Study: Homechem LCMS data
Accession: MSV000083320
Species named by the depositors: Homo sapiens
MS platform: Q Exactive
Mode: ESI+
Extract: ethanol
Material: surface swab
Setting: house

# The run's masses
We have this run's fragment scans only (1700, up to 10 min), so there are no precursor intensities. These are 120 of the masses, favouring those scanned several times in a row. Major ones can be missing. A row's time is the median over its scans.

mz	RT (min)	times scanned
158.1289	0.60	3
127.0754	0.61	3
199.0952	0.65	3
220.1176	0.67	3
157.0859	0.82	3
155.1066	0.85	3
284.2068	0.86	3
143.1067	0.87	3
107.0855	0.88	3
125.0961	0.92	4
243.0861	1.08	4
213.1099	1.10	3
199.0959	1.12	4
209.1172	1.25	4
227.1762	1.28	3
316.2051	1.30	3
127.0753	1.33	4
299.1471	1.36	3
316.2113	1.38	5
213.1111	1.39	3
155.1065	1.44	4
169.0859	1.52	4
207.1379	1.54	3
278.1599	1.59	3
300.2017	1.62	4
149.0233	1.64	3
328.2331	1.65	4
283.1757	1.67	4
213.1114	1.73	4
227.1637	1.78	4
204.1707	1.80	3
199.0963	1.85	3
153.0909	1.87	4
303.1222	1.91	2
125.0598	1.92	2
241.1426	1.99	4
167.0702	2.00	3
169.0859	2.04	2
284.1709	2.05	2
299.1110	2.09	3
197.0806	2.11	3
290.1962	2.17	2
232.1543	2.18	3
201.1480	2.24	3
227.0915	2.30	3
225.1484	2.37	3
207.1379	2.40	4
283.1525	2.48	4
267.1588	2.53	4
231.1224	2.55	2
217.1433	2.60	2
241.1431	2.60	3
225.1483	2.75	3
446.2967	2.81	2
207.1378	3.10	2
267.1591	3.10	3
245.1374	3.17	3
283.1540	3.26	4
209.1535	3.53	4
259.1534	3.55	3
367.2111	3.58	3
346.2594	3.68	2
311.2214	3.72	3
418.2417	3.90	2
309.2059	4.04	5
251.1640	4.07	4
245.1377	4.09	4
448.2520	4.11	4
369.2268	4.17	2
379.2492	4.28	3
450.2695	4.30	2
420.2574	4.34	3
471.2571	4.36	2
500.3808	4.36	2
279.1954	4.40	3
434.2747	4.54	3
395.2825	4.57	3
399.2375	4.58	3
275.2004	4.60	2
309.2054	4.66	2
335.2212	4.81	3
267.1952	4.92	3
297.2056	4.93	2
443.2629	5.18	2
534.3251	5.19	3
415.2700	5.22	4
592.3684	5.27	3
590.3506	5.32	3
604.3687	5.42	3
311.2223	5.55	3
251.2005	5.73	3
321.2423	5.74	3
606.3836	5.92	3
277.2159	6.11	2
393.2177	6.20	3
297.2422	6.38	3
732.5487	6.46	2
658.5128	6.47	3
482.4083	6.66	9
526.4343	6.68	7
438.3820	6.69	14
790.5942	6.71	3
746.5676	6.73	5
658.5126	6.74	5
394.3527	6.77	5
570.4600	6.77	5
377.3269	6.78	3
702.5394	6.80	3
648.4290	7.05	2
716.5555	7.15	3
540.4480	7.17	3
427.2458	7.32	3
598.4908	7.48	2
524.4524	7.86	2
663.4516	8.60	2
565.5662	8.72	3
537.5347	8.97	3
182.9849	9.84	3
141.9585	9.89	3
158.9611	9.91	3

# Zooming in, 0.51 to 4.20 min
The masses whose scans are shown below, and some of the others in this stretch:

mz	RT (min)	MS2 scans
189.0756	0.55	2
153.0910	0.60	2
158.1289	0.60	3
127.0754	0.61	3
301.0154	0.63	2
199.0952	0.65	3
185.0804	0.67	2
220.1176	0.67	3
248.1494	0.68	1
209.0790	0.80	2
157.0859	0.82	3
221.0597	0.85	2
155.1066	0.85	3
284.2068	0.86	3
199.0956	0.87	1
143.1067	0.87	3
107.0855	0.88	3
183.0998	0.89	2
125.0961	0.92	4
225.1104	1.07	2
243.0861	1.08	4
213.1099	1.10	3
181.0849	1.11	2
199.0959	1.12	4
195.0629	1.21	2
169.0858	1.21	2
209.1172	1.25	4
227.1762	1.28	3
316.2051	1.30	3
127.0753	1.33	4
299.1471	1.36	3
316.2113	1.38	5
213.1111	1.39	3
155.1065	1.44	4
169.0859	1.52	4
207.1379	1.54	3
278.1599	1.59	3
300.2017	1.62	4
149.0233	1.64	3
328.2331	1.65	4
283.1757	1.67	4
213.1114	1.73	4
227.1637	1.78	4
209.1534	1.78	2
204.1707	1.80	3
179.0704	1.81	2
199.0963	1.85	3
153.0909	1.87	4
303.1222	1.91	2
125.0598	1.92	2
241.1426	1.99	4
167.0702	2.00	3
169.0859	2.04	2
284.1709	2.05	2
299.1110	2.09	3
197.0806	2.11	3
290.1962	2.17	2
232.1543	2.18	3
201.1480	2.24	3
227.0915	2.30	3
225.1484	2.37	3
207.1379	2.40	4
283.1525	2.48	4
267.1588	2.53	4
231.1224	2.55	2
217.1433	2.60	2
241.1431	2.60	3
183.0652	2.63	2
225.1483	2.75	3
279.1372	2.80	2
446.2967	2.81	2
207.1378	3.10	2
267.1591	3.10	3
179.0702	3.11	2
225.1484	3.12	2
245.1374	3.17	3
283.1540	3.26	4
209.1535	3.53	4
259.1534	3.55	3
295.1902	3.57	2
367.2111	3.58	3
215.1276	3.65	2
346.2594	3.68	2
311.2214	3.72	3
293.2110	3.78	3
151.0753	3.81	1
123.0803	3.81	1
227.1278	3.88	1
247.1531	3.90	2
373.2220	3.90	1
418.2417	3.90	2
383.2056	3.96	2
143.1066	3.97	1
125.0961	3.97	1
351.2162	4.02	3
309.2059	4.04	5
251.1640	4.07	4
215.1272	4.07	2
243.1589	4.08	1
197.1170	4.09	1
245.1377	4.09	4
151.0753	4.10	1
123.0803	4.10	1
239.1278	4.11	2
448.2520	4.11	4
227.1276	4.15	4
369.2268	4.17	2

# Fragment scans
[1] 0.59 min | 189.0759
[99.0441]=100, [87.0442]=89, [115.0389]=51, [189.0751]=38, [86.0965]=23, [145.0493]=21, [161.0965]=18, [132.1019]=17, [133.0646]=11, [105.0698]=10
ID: By mass alone: 115.0389 C5H7O3+, 99.0441 C5H7O2+, 87.0442 C4H7O2+.

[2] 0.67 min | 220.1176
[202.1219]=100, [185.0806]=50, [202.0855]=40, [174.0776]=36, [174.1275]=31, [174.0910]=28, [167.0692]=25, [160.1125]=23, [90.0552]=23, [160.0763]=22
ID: Composition C9H18NO5+; not identified further. A better scan would help confirm this.

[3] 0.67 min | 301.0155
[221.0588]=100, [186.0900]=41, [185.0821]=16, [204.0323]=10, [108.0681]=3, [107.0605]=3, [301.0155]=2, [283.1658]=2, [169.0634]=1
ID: Precursor loses SO3 to 221.0588. Candidate ion formulas, none certain: C10H10ClN4O3S+, score 0.38.

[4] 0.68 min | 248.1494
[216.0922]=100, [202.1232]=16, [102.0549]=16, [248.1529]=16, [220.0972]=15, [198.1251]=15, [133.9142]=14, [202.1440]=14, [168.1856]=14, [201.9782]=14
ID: Tentative composition C11H22NO5+. A better scan would help confirm this.

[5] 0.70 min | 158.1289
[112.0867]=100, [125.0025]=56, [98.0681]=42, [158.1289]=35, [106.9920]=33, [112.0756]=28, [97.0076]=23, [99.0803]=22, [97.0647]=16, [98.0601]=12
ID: Tentative composition C7H16N3O+.
Peak assignments: m/z 97.0647 C6H9O+ | m/z 98.0601 C5H8NO+ | m/z 99.0803 C6H11O+ | m/z 112.0756 C6H10NO+ | m/z 112.0867 C5H10N3+ | m/z 158.1289 C7H16N3O+ precursor

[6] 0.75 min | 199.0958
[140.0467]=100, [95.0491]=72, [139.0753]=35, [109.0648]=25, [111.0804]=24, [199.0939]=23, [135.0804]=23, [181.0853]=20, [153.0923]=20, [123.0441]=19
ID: Tentative composition C10H15O4+. A better scan would help confirm this.
Peak assignments: m/z 95.0491 C6H7O+ | m/z 109.0648 C7H9O+ | m/z 111.0804 C7H11O+ | m/z 123.0441 C7H7O2+ | m/z 139.0753 C8H11O2+ | m/z 140.0467 C7H8O3+• | m/z 181.0853 C10H13O3+

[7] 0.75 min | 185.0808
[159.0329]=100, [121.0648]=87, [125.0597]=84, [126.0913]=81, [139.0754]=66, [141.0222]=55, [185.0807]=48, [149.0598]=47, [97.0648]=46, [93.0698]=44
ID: Composition C9H13O4+; not identified further.
Peak assignments: m/z 93.0698 C7H9+ | m/z 97.0648 C6H9O+ | m/z 121.0648 C8H9O+ | m/z 125.0597 C7H9O2+ | m/z 139.0754 C8H11O2+ | m/z 149.0598 C9H9O2+ | m/z 185.0807 C9H13O4+ precursor

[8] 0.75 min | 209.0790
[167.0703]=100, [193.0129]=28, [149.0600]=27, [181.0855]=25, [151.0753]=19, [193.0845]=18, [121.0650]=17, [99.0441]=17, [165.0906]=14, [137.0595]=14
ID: Tentative composition C9H14NaO4+. This ion alone may not settle the call.
Peak assignments: m/z 99.0441 C5H7O2+ | m/z 121.0650 C8H9O+ | m/z 137.0595 C8H9O2+ | m/z 149.0600 C9H9O2+ | m/z 151.0753 C9H11O2+ | m/z 167.0703 C9H11O3+

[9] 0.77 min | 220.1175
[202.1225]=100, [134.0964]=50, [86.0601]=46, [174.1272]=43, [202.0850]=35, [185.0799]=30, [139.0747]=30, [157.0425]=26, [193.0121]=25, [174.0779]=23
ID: Tentative composition C9H18NO5+. A better scan would help confirm this.

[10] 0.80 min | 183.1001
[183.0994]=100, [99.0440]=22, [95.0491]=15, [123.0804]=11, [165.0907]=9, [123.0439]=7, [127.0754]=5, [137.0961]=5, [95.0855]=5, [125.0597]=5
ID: Precursor loses H2O to 165.0907. By mass alone: 137.0961 C9H13O+, 127.0754 C7H11O2+, 125.0597 C7H9O2+, 123.0804 C8H11O+, 123.0439 C7H7O2+, 99.0440 C5H7O2+, 95.0855 C7H11+, 95.0491 C6H7O+.

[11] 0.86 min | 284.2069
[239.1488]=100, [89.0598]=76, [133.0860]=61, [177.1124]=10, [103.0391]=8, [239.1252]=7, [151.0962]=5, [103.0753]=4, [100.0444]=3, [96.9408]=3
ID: Tentatively 3,6,9,12,15-Pentaoxaheptadecan-1-ol, CCOCCOCCOCCOCCOCCO (C12H26O6, [M+NH4]+). Class: Organooxygen compounds.
Peak assignments: m/z 89.0598 C4H9O2+ | m/z 103.0391 C4H7O3+ | m/z 133.0860 C6H13O3+ | m/z 151.0962 C6H15O4+ | m/z 239.1488 C10H23O6+
Structure candidates for C12H26O6 [M+NH4]+, most likely first: 3,6,9,12,15-Pentaoxaheptadecan-1-ol, CCOCCOCCOCCOCCOCCO (54%) | none of these (46%)

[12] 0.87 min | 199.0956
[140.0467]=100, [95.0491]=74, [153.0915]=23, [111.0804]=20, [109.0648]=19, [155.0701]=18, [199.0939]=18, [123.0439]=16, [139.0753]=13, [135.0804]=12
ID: Ion C10H15O4+, likely [M+H]+ of C10H14O4; structure open. A better scan would help confirm this.
Peak assignments: m/z 95.0491 C6H7O+ | m/z 109.0648 C7H9O+ | m/z 111.0804 C7H11O+ | m/z 123.0439 C7H7O2+ | m/z 139.0753 C8H11O2+ | m/z 140.0467 C7H8O3+• | m/z 153.0915 C9H13O2+ | m/z 155.0701 C8H11O3+

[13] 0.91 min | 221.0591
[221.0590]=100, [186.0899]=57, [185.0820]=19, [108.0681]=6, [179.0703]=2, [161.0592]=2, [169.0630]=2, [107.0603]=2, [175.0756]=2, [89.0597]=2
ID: Ion C10H10ClN4+, likely [M+H]+ of C10H9ClN4; structure open. A better scan would help confirm this.
Peak assignments: m/z 108.0681 C6H8N2+• | m/z 185.0820 C10H9N4+ | m/z 186.0899 C10H10N4+• | m/z 221.0590 C10H10ClN4+ precursor

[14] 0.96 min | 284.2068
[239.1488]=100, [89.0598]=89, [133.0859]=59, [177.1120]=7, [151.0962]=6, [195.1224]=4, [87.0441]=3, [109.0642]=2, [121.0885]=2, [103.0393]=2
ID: Tentatively 3,6,9,12,15-Pentaoxaheptadecan-1-ol, CCOCCOCCOCCOCCOCCO (C12H26O6, [M+NH4]+). Class: Organooxygen compounds.
Peak assignments: m/z 89.0598 C4H9O2+ | m/z 133.0859 C6H13O3+ | m/z 151.0962 C6H15O4+ | m/z 239.1488 C10H23O6+
Structure candidates for C12H26O6 [M+NH4]+, most likely first: 3,6,9,12,15-Pentaoxaheptadecan-1-ol, CCOCCOCCOCCOCCOCCO (55%) | none of these (45%)

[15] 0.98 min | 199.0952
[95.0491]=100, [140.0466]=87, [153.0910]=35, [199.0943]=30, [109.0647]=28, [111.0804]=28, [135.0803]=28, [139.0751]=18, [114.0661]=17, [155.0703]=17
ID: Ion C10H15O4+, likely [M+H]+ of C10H14O4; structure open. A better scan would help confirm this.
Peak assignments: m/z 95.0491 C6H7O+ | m/z 109.0647 C7H9O+ | m/z 111.0804 C7H11O+ | m/z 139.0751 C8H11O2+ | m/z 140.0466 C7H8O3+• | m/z 153.0910 C9H13O2+ | m/z 155.0703 C8H11O3+ | m/z 199.0943 C10H15O4+ precursor

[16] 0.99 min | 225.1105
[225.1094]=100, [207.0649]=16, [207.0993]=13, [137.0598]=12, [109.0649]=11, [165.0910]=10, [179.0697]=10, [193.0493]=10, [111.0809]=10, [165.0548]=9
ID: Tentative composition C10H18NaO4+. A better scan would help confirm this.
Peak assignments: m/z 109.0649 C7H9O+ | m/z 111.0809 C7H11O+ | m/z 137.0598 C8H9O2+ | m/z 165.0910 C10H13O2+ | m/z 207.0993 C10H16NaO3+ | m/z 225.1094 C10H18NaO4+ precursor

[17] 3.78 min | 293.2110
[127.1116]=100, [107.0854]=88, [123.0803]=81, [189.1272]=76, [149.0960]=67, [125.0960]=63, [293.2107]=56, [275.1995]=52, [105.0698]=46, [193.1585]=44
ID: Composition C18H29O3+; not identified further.
Peak assignments: m/z 105.0698 C8H9+ | m/z 107.0854 C8H11+ | m/z 123.0803 C8H11O+ | m/z 127.1116 C8H15O+ | m/z 149.0960 C10H13O+ | m/z 189.1272 C13H17O+ | m/z 193.1585 C13H21O+ | m/z 275.1995 C18H27O2+ | m/z 293.2107 C18H29O3+ precursor

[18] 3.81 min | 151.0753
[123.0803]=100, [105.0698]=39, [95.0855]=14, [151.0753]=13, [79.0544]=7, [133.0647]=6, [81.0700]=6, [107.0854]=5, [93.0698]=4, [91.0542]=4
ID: Composition C9H11O2+; not identified further.
Peak assignments: m/z 79.0544 C6H7+ | m/z 81.0700 C6H9+ | m/z 93.0698 C7H9+ | m/z 95.0855 C7H11+ | m/z 105.0698 C8H9+ | m/z 107.0854 C8H11+ | m/z 123.0803 C8H11O+ | m/z 133.0647 C9H9O+ | m/z 151.0753 C9H11O2+ precursor

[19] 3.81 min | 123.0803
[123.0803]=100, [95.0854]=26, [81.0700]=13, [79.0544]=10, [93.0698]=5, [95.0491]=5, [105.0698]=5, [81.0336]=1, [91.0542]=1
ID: Composition C8H11O+; not identified further.
Peak assignments: m/z 79.0544 C6H7+ | m/z 81.0700 C6H9+ | m/z 93.0698 C7H9+ | m/z 95.0491 C6H7O+ | m/z 95.0854 C7H11+ | m/z 105.0698 C8H9+ | m/z 123.0803 C8H11O+ precursor

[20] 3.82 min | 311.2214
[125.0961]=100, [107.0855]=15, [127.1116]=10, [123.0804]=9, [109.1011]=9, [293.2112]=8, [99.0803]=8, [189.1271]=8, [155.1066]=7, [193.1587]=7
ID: Composition C18H31O4+; not identified further.
Peak assignments: m/z 99.0803 C6H11O+ | m/z 107.0855 C8H11+ | m/z 109.1011 C8H13+ | m/z 123.0804 C8H11O+ | m/z 127.1116 C8H15O+ | m/z 155.1066 C9H15O2+ | m/z 193.1587 C13H21O+ | m/z 293.2112 C18H29O3+

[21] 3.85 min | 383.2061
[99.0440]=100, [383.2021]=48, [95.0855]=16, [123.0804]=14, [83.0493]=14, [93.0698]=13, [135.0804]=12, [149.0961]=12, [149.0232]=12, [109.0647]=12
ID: Composition C20H31O7+; not identified further. This ion alone may not settle the call.
Peak assignments: m/z 83.0493 C5H7O+ | m/z 93.0698 C7H9+ | m/z 95.0855 C7H11+ | m/z 99.0440 C5H7O2+ | m/z 109.0647 C7H9O+ | m/z 123.0804 C8H11O+ | m/z 149.0232 C8H5O3+ | m/z 149.0961 C10H13O+ | m/z 383.2021 C20H31O7+ precursor

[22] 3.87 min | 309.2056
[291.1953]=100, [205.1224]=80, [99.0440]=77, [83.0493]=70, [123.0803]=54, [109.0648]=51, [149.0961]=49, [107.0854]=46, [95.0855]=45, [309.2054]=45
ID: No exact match. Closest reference: FA 18:3;O2 ([M+H-H2O]+ 293.2111), shifted by +15.9949 (+O). That gives C18H29O4+. Treat the relationship as a lead only.
Peak assignments: m/z 83.0493 C5H7O+ | m/z 95.0855 C7H11+ | m/z 99.0440 C5H7O2+ | m/z 107.0854 C8H11+ | m/z 109.0648 C7H9O+ | m/z 123.0803 C8H11O+ | m/z 149.0961 C10H13O+ | m/z 205.1224 C13H17O2+ | m/z 291.1953 C18H27O3+ | m/z 309.2054 C18H29O4+ precursor

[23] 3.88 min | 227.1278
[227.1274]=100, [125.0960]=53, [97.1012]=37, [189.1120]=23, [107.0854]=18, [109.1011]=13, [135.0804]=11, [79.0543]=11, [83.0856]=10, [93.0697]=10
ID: Composition C12H19O4+; not identified further.
Peak assignments: m/z 79.0543 C6H7+ | m/z 83.0856 C6H11+ | m/z 93.0697 C7H9+ | m/z 97.1012 C7H13+ | m/z 107.0854 C8H11+ | m/z 109.1011 C8H13+ | m/z 189.1120 C9H17O4+ | m/z 227.1274 C12H19O4+ precursor

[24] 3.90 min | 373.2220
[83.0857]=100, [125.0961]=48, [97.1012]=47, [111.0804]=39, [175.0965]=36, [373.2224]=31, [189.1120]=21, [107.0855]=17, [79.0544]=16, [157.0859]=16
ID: Tentative composition C19H33O7+.
Peak assignments: m/z 79.0544 C6H7+ | m/z 83.0857 C6H11+ | m/z 97.1012 C7H13+ | m/z 107.0855 C8H11+ | m/z 111.0804 C7H11O+ | m/z 157.0859 C8H13O3+ | m/z 175.0965 C8H15O4+ | m/z 189.1120 C9H17O4+ | m/z 373.2224 C19H33O7+ precursor

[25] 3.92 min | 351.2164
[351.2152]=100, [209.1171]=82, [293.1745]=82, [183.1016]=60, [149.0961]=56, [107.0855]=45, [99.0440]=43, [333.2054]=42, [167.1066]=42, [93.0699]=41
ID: Composition C20H31O5+; not identified further.
Peak assignments: m/z 93.0699 C7H9+ | m/z 99.0440 C5H7O2+ | m/z 107.0855 C8H11+ | m/z 149.0961 C10H13O+ | m/z 167.1066 C10H15O2+ | m/z 183.1016 C10H15O3+ | m/z 209.1171 C12H17O3+ | m/z 293.1745 C17H25O4+ | m/z 333.2054 C20H29O4+ | m/z 351.2152 C20H31O5+ precursor

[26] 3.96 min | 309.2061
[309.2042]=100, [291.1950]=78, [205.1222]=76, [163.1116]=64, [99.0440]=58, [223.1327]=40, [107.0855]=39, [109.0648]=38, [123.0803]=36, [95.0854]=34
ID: Composition C18H29O4+; not identified further.
Peak assignments: m/z 95.0854 C7H11+ | m/z 99.0440 C5H7O2+ | m/z 107.0855 C8H11+ | m/z 109.0648 C7H9O+ | m/z 123.0803 C8H11O+ | m/z 163.1116 C11H15O+ | m/z 205.1222 C13H17O2+ | m/z 223.1327 C13H19O3+ | m/z 291.1950 C18H27O3+ | m/z 309.2042 C18H29O4+ precursor

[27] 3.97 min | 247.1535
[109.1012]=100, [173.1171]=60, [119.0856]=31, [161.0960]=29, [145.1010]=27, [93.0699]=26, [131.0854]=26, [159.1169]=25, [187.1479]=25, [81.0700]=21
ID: Ion C12H23O5+, likely [M+H]+ of C12H22O5; structure open.
Peak assignments: m/z 81.0700 C6H9+ | m/z 93.0699 C7H9+ | m/z 109.1012 C8H13+ | m/z 119.0856 C9H11+ | m/z 131.0854 C10H11+ | m/z 145.1010 C11H13+ | m/z 161.0960 C11H13O+ | m/z 173.1171 C9H17O3+

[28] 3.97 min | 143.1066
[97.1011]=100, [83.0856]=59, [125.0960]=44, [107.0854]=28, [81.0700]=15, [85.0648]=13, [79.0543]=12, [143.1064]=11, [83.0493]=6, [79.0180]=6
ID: Composition C8H15O2+; not identified further.
Peak assignments: m/z 79.0543 C6H7+ | m/z 81.0700 C6H9+ | m/z 83.0493 C5H7O+ | m/z 83.0856 C6H11+ | m/z 85.0648 C5H9O+ | m/z 97.1011 C7H13+ | m/z 107.0854 C8H11+ | m/z 143.1064 C8H15O2+ precursor

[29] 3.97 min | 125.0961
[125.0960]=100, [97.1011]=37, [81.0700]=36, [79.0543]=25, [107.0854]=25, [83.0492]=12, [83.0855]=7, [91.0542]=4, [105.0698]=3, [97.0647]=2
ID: Composition C8H13O+; not identified further.
Peak assignments: m/z 79.0543 C6H7+ | m/z 81.0700 C6H9+ | m/z 83.0492 C5H7O+ | m/z 83.0855 C6H11+ | m/z 91.0542 C7H7+ | m/z 97.0647 C6H9O+ | m/z 97.1011 C7H13+ | m/z 107.0854 C8H11+

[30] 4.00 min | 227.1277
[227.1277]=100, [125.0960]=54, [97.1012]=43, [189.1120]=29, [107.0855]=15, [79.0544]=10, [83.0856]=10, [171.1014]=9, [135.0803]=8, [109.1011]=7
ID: Composition C12H19O4+; not identified further.
Peak assignments: m/z 79.0544 C6H7+ | m/z 83.0856 C6H11+ | m/z 97.1012 C7H13+ | m/z 107.0855 C8H11+ | m/z 109.1011 C8H13+ | m/z 171.1014 C9H15O3+ | m/z 189.1120 C9H17O4+ | m/z 227.1277 C12H19O4+ precursor

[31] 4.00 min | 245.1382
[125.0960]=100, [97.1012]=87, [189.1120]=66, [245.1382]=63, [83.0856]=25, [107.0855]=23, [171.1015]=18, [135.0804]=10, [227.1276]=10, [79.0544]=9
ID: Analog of Diethyl 2-methyl-3-oxosuccinate (CCOC(=O)C(=O)C(C)C(=O)OCC); mass difference +42.0470, +C3H6. That gives C12H20O5 ([M+H]+). The formula is firmer than the structure.
Peak assignments: m/z 79.0544 C6H7+ | m/z 83.0856 C6H11+ | m/z 97.1012 C7H13+ | m/z 107.0855 C8H11+ | m/z 171.1015 C9H15O3+ | m/z 189.1120 C9H17O4+ | m/z 245.1382 C12H21O5+ precursor

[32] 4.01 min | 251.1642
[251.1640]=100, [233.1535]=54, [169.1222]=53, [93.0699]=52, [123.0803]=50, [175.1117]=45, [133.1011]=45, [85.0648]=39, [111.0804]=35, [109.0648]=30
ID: Ion C15H23O3+, likely [M+H]+ of C15H22O3; structure open.
Peak assignments: m/z 85.0648 C5H9O+ | m/z 93.0699 C7H9+ | m/z 109.0648 C7H9O+ | m/z 111.0804 C7H11O+ | m/z 123.0803 C8H11O+ | m/z 133.1011 C10H13+ | m/z 169.1222 C10H17O2+ | m/z 175.1117 C12H15O+ | m/z 233.1535 C15H21O2+ | m/z 251.1640 C15H23O3+ precursor

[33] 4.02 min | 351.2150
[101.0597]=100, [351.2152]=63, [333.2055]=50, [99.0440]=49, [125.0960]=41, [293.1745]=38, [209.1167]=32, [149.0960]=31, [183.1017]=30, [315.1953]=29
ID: Composition C20H31O5+; not identified further.
Peak assignments: m/z 99.0440 C5H7O2+ | m/z 101.0597 C5H9O2+ | m/z 149.0960 C10H13O+ | m/z 183.1017 C10H15O3+ | m/z 209.1167 C12H17O3+ | m/z 293.1745 C17H25O4+ | m/z 315.1953 C20H27O3+ | m/z 333.2055 C20H29O4+ | m/z 351.2152 C20H31O5+ precursor

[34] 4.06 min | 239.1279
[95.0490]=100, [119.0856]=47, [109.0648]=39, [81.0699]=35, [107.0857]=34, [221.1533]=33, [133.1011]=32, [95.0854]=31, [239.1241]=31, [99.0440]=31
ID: Ion C13H19O4+, likely [M+H]+ of C13H18O4; structure open.
Peak assignments: m/z 81.0699 C6H9+ | m/z 95.0490 C6H7O+ | m/z 95.0854 C7H11+ | m/z 99.0440 C5H7O2+ | m/z 107.0857 C8H11+ | m/z 109.0648 C7H9O+ | m/z 119.0856 C9H11+ | m/z 133.1011 C10H13+

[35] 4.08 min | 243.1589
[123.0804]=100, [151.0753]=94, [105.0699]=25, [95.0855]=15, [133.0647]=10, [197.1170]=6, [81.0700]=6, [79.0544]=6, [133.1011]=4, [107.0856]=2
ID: Ion C13H23O4+, likely [M+H]+ of C13H22O4; structure open.
Peak assignments: m/z 79.0544 C6H7+ | m/z 81.0700 C6H9+ | m/z 95.0855 C7H11+ | m/z 105.0699 C8H9+ | m/z 123.0804 C8H11O+ | m/z 133.0647 C9H9O+ | m/z 197.1170 C11H17O3+

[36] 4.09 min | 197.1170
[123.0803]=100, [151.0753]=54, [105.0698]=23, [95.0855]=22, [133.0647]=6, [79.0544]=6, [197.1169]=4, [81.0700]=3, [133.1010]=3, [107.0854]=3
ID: Composition C11H17O3+; not identified further.
Peak assignments: m/z 79.0544 C6H7+ | m/z 95.0855 C7H11+ | m/z 105.0698 C8H9+ | m/z 123.0803 C8H11O+ | m/z 133.0647 C9H9O+ | m/z 151.0753 C9H11O2+ | m/z 197.1169 C11H17O3+ precursor

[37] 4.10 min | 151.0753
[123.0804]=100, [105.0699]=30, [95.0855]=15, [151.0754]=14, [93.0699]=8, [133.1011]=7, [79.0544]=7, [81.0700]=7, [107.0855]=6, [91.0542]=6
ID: Composition C9H11O2+; not identified further.
Peak assignments: m/z 79.0544 C6H7+ | m/z 81.0700 C6H9+ | m/z 91.0542 C7H7+ | m/z 93.0699 C7H9+ | m/z 95.0855 C7H11+ | m/z 105.0699 C8H9+ | m/z 107.0855 C8H11+ | m/z 123.0804 C8H11O+ | m/z 151.0754 C9H11O2+ precursor

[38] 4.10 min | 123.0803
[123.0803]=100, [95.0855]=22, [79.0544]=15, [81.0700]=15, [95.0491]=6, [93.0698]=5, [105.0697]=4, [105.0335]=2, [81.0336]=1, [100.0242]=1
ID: Composition C8H11O+; not identified further.
Peak assignments: m/z 79.0544 C6H7+ | m/z 81.0336 C5H5O+ | m/z 81.0700 C6H9+ | m/z 93.0698 C7H9+ | m/z 95.0491 C6H7O+ | m/z 95.0855 C7H11+ | m/z 105.0697 C8H9+ | m/z 123.0803 C8H11O+ precursor

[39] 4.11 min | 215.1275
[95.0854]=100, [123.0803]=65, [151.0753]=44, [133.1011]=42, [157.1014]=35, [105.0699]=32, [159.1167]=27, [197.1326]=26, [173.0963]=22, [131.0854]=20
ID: Ion C11H19O4+, likely [M+H]+ of C11H18O4; structure open.
Peak assignments: m/z 95.0854 C7H11+ | m/z 105.0699 C8H9+ | m/z 123.0803 C8H11O+ | m/z 131.0854 C10H11+ | m/z 133.1011 C10H13+ | m/z 151.0753 C9H11O2+

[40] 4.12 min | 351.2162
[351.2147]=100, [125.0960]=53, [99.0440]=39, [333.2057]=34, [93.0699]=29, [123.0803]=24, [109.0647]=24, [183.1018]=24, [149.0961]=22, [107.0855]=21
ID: Composition C20H31O5+; not identified further.
Peak assignments: m/z 93.0699 C7H9+ | m/z 99.0440 C5H7O2+ | m/z 107.0855 C8H11+ | m/z 109.0647 C7H9O+ | m/z 123.0803 C8H11O+ | m/z 149.0961 C10H13O+ | m/z 183.1018 C10H15O3+ | m/z 333.2057 C20H29O4+ | m/z 351.2147 C20H31O5+ precursor

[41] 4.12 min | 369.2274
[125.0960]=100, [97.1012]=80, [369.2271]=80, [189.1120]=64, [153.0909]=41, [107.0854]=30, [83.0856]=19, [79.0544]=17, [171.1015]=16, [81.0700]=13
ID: Composition C20H33O6+; not identified further.
Peak assignments: m/z 79.0544 C6H7+ | m/z 81.0700 C6H9+ | m/z 83.0856 C6H11+ | m/z 97.1012 C7H13+ | m/z 107.0854 C8H11+ | m/z 153.0909 C9H13O2+ | m/z 171.1015 C9H15O3+ | m/z 189.1120 C9H17O4+ | m/z 369.2271 C20H33O6+ precursor

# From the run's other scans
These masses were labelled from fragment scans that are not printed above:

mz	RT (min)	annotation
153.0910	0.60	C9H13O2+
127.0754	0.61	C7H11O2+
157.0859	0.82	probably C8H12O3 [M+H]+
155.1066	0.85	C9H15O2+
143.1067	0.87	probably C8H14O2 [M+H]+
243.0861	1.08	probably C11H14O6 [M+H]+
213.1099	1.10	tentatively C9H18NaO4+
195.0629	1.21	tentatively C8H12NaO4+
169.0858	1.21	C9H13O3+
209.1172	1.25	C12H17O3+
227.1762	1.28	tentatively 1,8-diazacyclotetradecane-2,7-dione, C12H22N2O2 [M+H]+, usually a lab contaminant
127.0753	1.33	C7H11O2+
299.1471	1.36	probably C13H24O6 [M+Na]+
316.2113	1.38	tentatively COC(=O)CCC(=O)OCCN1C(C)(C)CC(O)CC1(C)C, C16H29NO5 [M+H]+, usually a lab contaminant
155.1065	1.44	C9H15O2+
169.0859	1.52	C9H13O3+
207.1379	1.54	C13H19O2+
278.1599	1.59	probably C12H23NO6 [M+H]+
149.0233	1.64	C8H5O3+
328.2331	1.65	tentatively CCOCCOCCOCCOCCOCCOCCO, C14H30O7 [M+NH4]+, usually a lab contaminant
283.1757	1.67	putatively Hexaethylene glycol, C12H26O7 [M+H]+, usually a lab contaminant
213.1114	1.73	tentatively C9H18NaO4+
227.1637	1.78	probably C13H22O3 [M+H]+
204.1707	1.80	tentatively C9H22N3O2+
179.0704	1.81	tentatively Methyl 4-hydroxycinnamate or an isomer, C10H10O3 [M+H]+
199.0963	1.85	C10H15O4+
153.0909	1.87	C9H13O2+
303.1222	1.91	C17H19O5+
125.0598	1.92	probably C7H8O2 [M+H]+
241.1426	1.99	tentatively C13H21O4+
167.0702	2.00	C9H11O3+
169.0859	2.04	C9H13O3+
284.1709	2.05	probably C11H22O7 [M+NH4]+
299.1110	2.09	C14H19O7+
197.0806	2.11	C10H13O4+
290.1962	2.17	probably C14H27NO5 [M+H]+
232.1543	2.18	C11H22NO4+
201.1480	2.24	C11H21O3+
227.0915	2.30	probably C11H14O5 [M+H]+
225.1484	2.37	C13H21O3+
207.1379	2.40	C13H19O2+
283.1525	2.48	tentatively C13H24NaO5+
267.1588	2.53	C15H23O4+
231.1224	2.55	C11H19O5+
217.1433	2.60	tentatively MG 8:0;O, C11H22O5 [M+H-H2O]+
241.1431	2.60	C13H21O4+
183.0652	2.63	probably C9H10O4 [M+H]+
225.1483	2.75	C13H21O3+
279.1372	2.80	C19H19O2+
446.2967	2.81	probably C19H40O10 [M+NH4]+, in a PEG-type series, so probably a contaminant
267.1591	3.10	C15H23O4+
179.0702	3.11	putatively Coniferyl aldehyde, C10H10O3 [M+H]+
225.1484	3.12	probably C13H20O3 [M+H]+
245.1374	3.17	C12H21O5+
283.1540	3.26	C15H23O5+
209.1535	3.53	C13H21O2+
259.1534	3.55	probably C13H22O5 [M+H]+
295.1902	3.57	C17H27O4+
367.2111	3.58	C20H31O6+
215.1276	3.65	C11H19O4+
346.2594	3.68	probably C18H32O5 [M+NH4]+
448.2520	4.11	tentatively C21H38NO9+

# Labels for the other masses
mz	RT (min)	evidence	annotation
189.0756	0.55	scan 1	unknown
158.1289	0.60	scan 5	tentatively C7H16N3O+
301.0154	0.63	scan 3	unknown
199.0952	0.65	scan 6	tentatively C10H15O4+
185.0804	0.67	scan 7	C9H13O4+
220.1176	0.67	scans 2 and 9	probably C9H18NO5+
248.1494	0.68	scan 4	tentatively C11H22NO5+
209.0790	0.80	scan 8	tentatively C9H14NaO4+
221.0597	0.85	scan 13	probably C10H9ClN4 [M+H]+
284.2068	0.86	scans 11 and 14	tentatively 3,6,9,12,15-Pentaoxaheptadecan-1-ol, C12H26O6 [M+NH4]+, usually a lab contaminant
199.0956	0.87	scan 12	probably C10H14O4 [M+H]+
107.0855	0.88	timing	probably [M+H-2H2O]+ of the molecule that gives 143.1067 (C8H14O2)
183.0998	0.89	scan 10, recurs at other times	unknown (perhaps background, or a peak's tail)
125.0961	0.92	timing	probably [M+H-H2O]+ of the molecule that gives 143.1067 (C8H14O2)
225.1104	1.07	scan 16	tentatively C10H18NaO4+
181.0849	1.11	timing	probably [M+H-H2O]+ of the molecule that gives 199.0959 (C10H14O4)
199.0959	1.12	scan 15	probably C10H14O4 [M+H]+
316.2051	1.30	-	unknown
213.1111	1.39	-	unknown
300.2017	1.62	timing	probably [M+NH4]+ of the molecule that gives 283.1757 (putatively Hexaethylene glycol), usually a lab contaminant
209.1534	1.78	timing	probably [M+H-H2O]+ of the molecule that gives 227.1637 (C13H22O3)
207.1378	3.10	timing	probably [M+H-H2O]+ of the molecule that gives 225.1484 (C13H20O3)
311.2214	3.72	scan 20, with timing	probably [M+H-H2O]+ of the molecule that gives 346.2594 (C18H32O5)
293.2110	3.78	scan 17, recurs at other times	C18H29O3+ (perhaps background, or a peak's tail)
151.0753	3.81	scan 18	C9H11O2+
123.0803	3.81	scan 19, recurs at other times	C8H11O+ (perhaps background, or a peak's tail)
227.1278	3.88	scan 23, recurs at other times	C12H19O4+ (perhaps background, or a peak's tail)
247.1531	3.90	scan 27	probably C12H22O5 [M+H]+
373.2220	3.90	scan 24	tentatively C19H33O7+
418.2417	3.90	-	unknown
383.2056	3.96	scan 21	probably C20H31O7+
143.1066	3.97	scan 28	C8H15O2+
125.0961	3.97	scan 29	C8H13O+
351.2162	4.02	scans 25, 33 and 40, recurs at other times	C20H31O5+ (perhaps background, or a peak's tail)
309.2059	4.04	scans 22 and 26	C18H29O4+
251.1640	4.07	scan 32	probably C15H22O3 [M+H]+
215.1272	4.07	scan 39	probably C11H18O4 [M+H]+
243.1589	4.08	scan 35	probably C13H22O4 [M+H]+
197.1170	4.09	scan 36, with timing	probably [M+H-H2O]+ of the molecule that gives 215.1272 (C11H18O4)
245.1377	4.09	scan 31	probably C12H20O5 [M+H]+
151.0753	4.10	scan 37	C9H11O2+
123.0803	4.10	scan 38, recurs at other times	C8H11O+ (perhaps background, or a peak's tail)
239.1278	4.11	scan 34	probably C13H18O4 [M+H]+
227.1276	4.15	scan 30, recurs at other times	C12H19O4+ (perhaps background, or a peak's tail)
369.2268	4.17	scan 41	C20H33O6+

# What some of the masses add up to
- At 0.87 min, 3 masses probably come from one molecule, C8H14O2: 143.1067 [M+H]+, 125.0961 [M+H-H2O]+ and 107.0855 [M+H-2H2O]+.
- At 1.12 min, 2 masses probably come from one molecule, C10H14O4: 199.0959 [M+H]+ and 181.0849 [M+H-H2O]+.
- At 1.67 min, 2 masses probably come from one molecule, putatively Hexaethylene glycol (C12H26O7), usually a lab contaminant: 283.1757 [M+H]+ and 300.2017 [M+NH4]+.
- At 1.78 min, 2 masses probably come from one molecule, C13H22O3: 227.1637 [M+H]+ and 209.1534 [M+H-H2O]+.
- At 3.12 min, 2 masses probably come from one molecule, C13H20O3: 225.1484 [M+H]+ and 207.1378 [M+H-H2O]+.
- At 3.68 min, 2 masses probably come from one molecule, C18H32O5: 346.2594 [M+NH4]+ and 311.2214 [M+H-H2O]+.
- At 4.07 min, 2 masses probably come from one molecule, C11H18O4: 215.1272 [M+H]+ and 197.1170 [M+H-H2O]+.